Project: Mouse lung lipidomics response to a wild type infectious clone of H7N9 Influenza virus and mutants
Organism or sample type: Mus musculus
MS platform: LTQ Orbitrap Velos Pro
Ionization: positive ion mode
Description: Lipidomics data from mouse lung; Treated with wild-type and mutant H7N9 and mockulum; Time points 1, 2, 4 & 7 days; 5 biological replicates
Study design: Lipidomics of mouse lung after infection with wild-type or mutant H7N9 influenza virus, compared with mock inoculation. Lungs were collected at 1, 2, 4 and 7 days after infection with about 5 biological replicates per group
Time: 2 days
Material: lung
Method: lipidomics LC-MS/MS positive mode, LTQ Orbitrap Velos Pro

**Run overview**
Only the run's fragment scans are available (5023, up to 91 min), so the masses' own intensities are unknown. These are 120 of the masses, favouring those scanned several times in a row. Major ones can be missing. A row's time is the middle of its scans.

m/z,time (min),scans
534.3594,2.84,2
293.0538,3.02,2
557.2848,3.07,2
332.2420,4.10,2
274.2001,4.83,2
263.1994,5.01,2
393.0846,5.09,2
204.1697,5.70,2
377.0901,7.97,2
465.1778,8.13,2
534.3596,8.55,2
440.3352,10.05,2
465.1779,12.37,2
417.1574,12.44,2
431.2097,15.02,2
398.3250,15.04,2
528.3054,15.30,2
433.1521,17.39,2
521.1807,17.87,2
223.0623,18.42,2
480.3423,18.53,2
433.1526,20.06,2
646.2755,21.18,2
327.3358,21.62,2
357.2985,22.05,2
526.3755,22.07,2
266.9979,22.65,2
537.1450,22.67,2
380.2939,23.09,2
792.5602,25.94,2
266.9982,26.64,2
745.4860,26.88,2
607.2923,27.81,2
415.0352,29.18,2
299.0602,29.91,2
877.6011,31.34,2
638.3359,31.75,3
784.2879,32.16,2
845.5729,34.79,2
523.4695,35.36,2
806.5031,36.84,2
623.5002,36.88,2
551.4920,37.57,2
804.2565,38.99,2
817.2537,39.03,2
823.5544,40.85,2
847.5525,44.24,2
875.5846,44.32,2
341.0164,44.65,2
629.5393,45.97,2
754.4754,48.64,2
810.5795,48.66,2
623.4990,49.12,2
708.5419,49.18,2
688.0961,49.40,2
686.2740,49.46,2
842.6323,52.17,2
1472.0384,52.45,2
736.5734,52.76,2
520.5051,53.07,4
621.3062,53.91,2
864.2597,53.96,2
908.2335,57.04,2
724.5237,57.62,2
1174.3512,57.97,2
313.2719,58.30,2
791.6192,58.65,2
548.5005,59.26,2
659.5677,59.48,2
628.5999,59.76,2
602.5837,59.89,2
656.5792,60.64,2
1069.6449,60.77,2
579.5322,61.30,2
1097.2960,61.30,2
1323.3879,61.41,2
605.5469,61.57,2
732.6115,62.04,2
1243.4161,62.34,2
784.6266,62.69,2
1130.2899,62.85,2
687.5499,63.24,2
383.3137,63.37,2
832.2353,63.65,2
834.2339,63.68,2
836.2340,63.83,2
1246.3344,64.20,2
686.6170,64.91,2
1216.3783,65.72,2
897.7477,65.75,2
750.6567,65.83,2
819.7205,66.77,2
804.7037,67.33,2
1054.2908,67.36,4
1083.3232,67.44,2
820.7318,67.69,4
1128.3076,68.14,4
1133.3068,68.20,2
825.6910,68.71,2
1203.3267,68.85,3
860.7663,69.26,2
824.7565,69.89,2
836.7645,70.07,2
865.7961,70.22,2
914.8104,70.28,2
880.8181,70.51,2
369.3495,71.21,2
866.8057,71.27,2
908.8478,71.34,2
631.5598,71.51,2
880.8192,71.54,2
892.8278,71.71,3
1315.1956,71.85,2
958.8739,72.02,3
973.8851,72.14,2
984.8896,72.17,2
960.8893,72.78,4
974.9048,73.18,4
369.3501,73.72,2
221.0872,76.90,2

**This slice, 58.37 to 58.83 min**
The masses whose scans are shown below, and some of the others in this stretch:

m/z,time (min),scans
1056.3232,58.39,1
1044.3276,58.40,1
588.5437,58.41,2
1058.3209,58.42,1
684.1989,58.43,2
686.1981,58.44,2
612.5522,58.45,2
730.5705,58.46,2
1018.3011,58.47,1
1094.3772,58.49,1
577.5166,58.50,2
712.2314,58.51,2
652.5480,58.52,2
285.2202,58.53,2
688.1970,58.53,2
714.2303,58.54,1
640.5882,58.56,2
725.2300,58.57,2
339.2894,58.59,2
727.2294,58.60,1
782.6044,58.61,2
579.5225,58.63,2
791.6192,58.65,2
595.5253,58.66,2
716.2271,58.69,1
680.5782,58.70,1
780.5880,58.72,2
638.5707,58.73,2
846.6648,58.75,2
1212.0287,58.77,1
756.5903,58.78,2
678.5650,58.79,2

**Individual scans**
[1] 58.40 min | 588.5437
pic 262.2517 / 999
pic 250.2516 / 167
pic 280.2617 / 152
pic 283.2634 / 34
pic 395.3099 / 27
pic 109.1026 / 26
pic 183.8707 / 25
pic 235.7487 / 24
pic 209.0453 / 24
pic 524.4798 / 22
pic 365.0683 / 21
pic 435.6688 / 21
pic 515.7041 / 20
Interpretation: Formula candidates: C37H70N3O2+ 0.34; C35H75NO3P+ 0.13.

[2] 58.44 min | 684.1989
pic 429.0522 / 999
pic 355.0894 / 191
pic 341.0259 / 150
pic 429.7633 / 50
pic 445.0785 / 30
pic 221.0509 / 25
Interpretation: Reads as siloxane background ion. A better scan would help confirm this.

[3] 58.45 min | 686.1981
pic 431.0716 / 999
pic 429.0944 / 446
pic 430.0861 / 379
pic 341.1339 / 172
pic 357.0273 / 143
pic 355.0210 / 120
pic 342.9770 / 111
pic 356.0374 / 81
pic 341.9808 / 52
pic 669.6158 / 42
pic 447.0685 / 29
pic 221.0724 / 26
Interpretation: Reads as siloxane background ion. A better scan would help confirm this.

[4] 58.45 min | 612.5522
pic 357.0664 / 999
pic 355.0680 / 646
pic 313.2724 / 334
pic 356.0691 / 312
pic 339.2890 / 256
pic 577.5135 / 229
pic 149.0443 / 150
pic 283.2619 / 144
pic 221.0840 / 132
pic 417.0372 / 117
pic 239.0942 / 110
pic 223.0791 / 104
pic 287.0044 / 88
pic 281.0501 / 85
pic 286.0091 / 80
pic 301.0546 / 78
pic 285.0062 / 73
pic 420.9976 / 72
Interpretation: diacylglycerol; DG 16:0_18:1; C37H70O5; [M+NH4]+.
Peak formulas, by exact mass:
149.0443 = C5H9O5+
283.2619 = C18H35O2+
313.2724 = C19H37O3+
339.2890 = C21H39O3+

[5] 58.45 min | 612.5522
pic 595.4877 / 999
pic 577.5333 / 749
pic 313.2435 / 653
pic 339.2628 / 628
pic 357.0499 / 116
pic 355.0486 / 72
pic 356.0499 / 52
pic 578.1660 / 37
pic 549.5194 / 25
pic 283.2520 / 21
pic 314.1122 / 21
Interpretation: Best ion formula, uncertain: C37H74NO5+. A better scan would help confirm this. Some main peaks are unassigned, so the spectrum may be mixed.

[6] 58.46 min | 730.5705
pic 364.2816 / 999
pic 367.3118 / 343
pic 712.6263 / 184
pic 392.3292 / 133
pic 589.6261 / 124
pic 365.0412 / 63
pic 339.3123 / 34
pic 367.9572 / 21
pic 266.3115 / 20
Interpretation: Composition C41H81NO7P+; not identified further. A better scan would help confirm this.

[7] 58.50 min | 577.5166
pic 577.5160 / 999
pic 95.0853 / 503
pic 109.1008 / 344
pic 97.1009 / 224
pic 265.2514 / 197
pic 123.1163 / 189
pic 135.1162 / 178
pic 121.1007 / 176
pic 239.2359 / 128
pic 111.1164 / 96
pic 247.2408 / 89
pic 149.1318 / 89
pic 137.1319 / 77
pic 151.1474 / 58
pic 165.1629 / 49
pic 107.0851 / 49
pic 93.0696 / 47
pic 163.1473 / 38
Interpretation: Composition C37H69O4+; not identified further. Class: Glycerolipids.
Peak formulas, by exact mass:
93.0696 = C7H9+
95.0853 = C7H11+
97.1009 = C7H13+
107.0851 = C8H11+
109.1008 = C8H13+
111.1164 = C8H15+
121.1007 = C9H13+
123.1163 = C9H15+
135.1162 = C10H15+
137.1319 = C10H17+
149.1318 = C11H17+
151.1474 = C11H19+
163.1473 = C12H19+
165.1629 = C12H21+
239.2359 = C16H31O+
247.2408 = C18H31+
265.2514 = C18H33O+
577.5160 = C37H69O4+ precursor

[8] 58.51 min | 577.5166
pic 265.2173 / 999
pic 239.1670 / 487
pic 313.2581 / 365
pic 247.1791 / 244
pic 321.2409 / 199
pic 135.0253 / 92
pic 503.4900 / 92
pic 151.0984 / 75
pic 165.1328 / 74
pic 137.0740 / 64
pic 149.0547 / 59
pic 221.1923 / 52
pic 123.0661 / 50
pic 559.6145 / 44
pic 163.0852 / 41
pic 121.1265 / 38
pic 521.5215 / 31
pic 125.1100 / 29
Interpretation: Composition C37H69O4+; not identified further. A better scan would help confirm this.

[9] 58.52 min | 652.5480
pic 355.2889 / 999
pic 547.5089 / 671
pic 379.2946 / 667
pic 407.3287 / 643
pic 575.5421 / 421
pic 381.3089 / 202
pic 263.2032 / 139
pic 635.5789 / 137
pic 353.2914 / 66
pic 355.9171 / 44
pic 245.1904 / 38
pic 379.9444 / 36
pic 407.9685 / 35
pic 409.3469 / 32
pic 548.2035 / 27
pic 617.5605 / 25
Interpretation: Composition C39H74NO6+; not identified further. A better scan would help confirm this.

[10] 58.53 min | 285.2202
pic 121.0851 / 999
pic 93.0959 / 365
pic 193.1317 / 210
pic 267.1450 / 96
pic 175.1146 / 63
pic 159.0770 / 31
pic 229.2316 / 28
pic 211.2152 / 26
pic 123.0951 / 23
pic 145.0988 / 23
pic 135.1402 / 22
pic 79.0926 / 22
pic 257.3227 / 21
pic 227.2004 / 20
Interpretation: Composition C20H29O+; not identified further. A better scan would help confirm this. Some main peaks are unassigned, so the spectrum may be mixed.

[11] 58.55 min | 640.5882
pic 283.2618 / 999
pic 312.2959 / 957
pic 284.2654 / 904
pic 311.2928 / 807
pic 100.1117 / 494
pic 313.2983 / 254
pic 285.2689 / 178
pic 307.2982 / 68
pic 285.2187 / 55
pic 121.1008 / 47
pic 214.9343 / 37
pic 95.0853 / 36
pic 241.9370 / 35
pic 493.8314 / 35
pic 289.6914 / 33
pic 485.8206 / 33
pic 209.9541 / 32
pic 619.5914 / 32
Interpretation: Composition C39H78NO5+; not identified further.
Peak formulas, by exact mass:
121.1008 = C9H13+
283.2618 = C18H35O2+
307.2982 = C21H39O+
311.2928 = C20H39O2+

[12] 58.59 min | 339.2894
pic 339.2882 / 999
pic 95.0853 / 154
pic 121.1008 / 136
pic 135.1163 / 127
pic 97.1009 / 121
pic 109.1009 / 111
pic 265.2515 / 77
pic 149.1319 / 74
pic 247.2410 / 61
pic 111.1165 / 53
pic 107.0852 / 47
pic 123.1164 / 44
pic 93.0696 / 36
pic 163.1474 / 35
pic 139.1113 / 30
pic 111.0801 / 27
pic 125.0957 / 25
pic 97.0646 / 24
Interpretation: Ion C21H39O3+, likely [M+H-H2O]+ of C21H40O4; structure open.
Peak formulas, by exact mass:
93.0696 = C7H9+
95.0853 = C7H11+
97.0646 = C6H9O+
97.1009 = C7H13+
107.0852 = C8H11+
109.1009 = C8H13+
111.0801 = C7H11O+
111.1165 = C8H15+
121.1008 = C9H13+
123.1164 = C9H15+
125.0957 = C8H13O+
135.1163 = C10H15+
139.1113 = C9H15O+
149.1319 = C11H17+
163.1474 = C12H19+
247.2410 = C18H31+ (loss of C3H8O3)
265.2515 = C18H33O+ (loss of C3H6O2)
339.2882 = C21H39O3+ precursor

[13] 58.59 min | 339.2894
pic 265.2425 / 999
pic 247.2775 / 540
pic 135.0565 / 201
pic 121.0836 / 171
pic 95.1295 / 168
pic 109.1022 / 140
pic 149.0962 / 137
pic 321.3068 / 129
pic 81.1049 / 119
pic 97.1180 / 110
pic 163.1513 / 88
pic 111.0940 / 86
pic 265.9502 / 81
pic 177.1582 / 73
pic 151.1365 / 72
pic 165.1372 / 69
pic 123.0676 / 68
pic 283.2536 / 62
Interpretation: Composition C21H39O3+; not identified further. A better scan would help confirm this. Some main peaks are unassigned, so the spectrum may be mixed.

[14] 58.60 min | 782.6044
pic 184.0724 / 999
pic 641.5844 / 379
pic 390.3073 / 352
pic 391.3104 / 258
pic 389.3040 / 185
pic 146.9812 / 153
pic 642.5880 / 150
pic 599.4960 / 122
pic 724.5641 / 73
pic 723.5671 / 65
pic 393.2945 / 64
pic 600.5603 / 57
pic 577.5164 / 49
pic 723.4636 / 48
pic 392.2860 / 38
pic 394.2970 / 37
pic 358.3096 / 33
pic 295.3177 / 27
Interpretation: Best ion formula, uncertain: C45H85NO7P+. A better scan would help confirm this.
Peak formulas, by exact mass:
184.0724 = C5H15NO4P+
389.3040 = C25H41O3+
577.5164 = C37H69O4+
641.5844 = C43H77O3+
723.5671 = C43H80O6P+ (loss of C2H5NO)
724.5641 = C42H79NO6P+ (loss of C3H6O)

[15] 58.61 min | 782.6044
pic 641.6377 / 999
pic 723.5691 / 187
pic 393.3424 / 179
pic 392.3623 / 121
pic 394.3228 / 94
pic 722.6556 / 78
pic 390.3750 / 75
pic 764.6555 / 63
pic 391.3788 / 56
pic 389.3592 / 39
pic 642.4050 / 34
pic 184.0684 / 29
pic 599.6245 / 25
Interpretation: Best ion formula, uncertain: C45H85NO7P+. A better scan would help confirm this.

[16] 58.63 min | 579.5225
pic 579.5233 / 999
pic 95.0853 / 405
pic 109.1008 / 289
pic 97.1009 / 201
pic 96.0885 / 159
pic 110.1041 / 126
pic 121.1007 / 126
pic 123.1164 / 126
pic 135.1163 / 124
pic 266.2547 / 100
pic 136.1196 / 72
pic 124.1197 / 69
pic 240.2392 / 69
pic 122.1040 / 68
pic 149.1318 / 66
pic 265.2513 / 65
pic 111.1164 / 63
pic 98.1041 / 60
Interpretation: Low-mass fragments fit 149.1318 C11H17+, 135.1163 C10H15+, 123.1164 C9H15+, 121.1007 C9H13+, 111.1164 C8H15+, 109.1008 C8H13+, 97.1009 C7H13+, 95.0853 C7H11+.

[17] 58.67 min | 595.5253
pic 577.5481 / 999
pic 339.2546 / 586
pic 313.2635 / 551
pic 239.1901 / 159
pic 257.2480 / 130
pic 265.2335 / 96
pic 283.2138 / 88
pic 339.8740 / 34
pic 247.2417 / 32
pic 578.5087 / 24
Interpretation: Composition C37H71O5+; not identified further. A better scan would help confirm this. Some main peaks are unassigned, so the spectrum may be mixed.

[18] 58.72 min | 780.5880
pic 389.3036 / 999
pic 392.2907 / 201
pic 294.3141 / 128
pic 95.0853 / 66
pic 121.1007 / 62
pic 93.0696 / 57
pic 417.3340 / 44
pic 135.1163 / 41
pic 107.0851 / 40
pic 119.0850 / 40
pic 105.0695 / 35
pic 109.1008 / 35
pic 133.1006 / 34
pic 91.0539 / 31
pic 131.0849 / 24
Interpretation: Composition C45H83NO7P+; not identified further. Class: Glycerophospholipids.
Peak formulas, by exact mass:
93.0696 = C7H9+
95.0853 = C7H11+
121.1007 = C9H13+
135.1163 = C10H15+
294.3141 = C20H40N+
389.3036 = C25H41O3+
392.2907 = C20H43NO4P+
417.3340 = C27H45O3+

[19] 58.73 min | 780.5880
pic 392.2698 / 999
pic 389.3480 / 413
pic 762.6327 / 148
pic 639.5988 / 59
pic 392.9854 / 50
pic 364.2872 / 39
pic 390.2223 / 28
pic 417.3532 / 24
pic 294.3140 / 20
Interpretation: Composition C45H83NO7P+; not identified further. Class: Glycerophospholipids. A better scan would help confirm this.

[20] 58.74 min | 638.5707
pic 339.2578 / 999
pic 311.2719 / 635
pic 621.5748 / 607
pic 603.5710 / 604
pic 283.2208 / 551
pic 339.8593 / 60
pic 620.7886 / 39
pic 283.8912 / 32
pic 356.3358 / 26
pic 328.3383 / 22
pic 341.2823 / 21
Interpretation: Composition C39H76NO5+; not identified further. A better scan would help confirm this.

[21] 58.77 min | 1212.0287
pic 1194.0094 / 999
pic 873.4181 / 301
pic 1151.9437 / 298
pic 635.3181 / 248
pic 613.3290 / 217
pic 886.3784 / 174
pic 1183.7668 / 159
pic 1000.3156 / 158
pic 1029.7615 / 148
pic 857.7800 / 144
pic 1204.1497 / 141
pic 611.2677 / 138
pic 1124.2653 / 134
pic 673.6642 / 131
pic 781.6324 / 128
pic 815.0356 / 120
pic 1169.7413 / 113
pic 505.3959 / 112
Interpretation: Best ion formula, uncertain: C74H140NaO10+. Another ion of the same compound would help confirm this.

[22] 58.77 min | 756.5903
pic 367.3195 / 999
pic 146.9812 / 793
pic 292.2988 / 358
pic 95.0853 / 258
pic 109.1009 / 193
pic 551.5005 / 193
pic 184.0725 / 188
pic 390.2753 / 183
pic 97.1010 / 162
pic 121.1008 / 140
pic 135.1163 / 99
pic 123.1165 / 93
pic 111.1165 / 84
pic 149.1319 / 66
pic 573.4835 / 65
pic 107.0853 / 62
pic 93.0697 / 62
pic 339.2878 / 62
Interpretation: Composition C43H83NO7P+; not identified further. Class: Glycerophospholipids.
Peak formulas, by exact mass:
93.0697 = C7H9+
95.0853 = C7H11+
97.1010 = C7H13+
107.0853 = C8H11+
109.1009 = C8H13+
111.1165 = C8H15+
121.1008 = C9H13+
123.1165 = C9H15+
135.1163 = C10H15+
149.1319 = C11H17+
184.0725 = C5H15NO4P+
292.2988 = C20H38N+
339.2878 = C21H39O3+
367.3195 = C23H43O3+
390.2753 = C20H41NO4P+
551.5005 = C35H67O4+
573.4835 = C37H65O4+

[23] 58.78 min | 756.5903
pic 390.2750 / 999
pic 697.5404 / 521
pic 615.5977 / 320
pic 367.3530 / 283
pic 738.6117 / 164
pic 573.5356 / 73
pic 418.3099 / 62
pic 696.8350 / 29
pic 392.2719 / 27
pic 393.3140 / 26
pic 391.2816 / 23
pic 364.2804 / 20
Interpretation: Composition C43H83NO7P+; not identified further. Class: Glycerophospholipids. A better scan would help confirm this.
Peak formulas, by exact mass:
390.2750 = C20H41NO4P+
697.5404 = C40H76NO6P+•

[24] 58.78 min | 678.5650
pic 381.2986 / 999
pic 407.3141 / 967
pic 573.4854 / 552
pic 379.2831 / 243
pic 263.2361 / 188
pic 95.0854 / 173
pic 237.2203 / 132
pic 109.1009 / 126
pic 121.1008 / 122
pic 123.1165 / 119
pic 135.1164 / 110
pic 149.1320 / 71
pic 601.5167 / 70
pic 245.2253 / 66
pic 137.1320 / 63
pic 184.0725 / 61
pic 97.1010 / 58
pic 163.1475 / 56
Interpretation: Ion C41H76NO6+, likely [M+NH4]+ of C41H72O6; structure open. Class: Glycerolipids.
Peak formulas, by exact mass:
95.0854 = C7H11+
97.1010 = C7H13+
109.1009 = C8H13+
121.1008 = C9H13+
123.1165 = C9H15+
135.1164 = C10H15+
137.1320 = C10H17+
149.1320 = C11H17+
163.1475 = C12H19+
237.2203 = C16H29O+
245.2253 = C18H29+
263.2361 = C18H31O+
379.2831 = C23H39O4+
381.2986 = C23H41O4+
407.3141 = C25H43O4+
573.4854 = C37H65O4+
601.5167 = C39H69O4+ (loss of C2H7NO2)

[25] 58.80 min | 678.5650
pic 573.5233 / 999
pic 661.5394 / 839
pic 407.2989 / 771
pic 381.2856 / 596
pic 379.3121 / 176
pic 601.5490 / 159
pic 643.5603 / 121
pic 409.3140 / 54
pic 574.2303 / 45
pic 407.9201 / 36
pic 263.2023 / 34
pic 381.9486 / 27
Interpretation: Composition C41H76NO6+; not identified further. Class: Glycerolipids. A better scan would help confirm this.
Peak formulas, by exact mass:
381.2856 = C22H39NO4+•
573.5233 = C38H69O3+
661.5394 = C41H73O6+ (loss of NH3)

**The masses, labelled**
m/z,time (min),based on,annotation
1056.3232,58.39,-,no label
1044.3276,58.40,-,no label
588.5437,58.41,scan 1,no label
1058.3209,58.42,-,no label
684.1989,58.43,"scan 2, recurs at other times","probably a siloxane background ion (perhaps background, or a peak's tail)"
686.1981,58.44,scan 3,probably a siloxane background ion
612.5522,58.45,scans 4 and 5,"DG 16:0_18:1, C37H70O5 [M+NH4]+"
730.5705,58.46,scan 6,probably C41H81NO7P+
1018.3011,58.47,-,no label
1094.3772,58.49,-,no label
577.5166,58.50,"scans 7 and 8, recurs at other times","C37H69O4+ (perhaps background, or a peak's tail)"
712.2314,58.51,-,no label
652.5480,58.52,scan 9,probably C39H74NO6+
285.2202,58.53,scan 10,probably C20H29O+ (the spectrum may be mixed)
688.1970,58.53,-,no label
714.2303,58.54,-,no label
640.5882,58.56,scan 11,C39H78NO5+
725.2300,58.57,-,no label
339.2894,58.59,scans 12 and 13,probably C21H40O4 [M+H-H2O]+
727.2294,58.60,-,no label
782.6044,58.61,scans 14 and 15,tentatively C45H85NO7P+
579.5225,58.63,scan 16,no label
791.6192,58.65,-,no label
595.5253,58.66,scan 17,probably C37H71O5+ (the spectrum may be mixed)
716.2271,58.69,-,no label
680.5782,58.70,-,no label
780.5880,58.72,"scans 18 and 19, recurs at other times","C45H83NO7P+ (perhaps background, or a peak's tail)"
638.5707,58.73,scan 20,probably C39H76NO5+
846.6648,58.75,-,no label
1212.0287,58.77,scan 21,tentatively C74H140NaO10+
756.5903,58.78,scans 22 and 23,C43H83NO7P+
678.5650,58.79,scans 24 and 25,probably C41H72O6 [M+NH4]+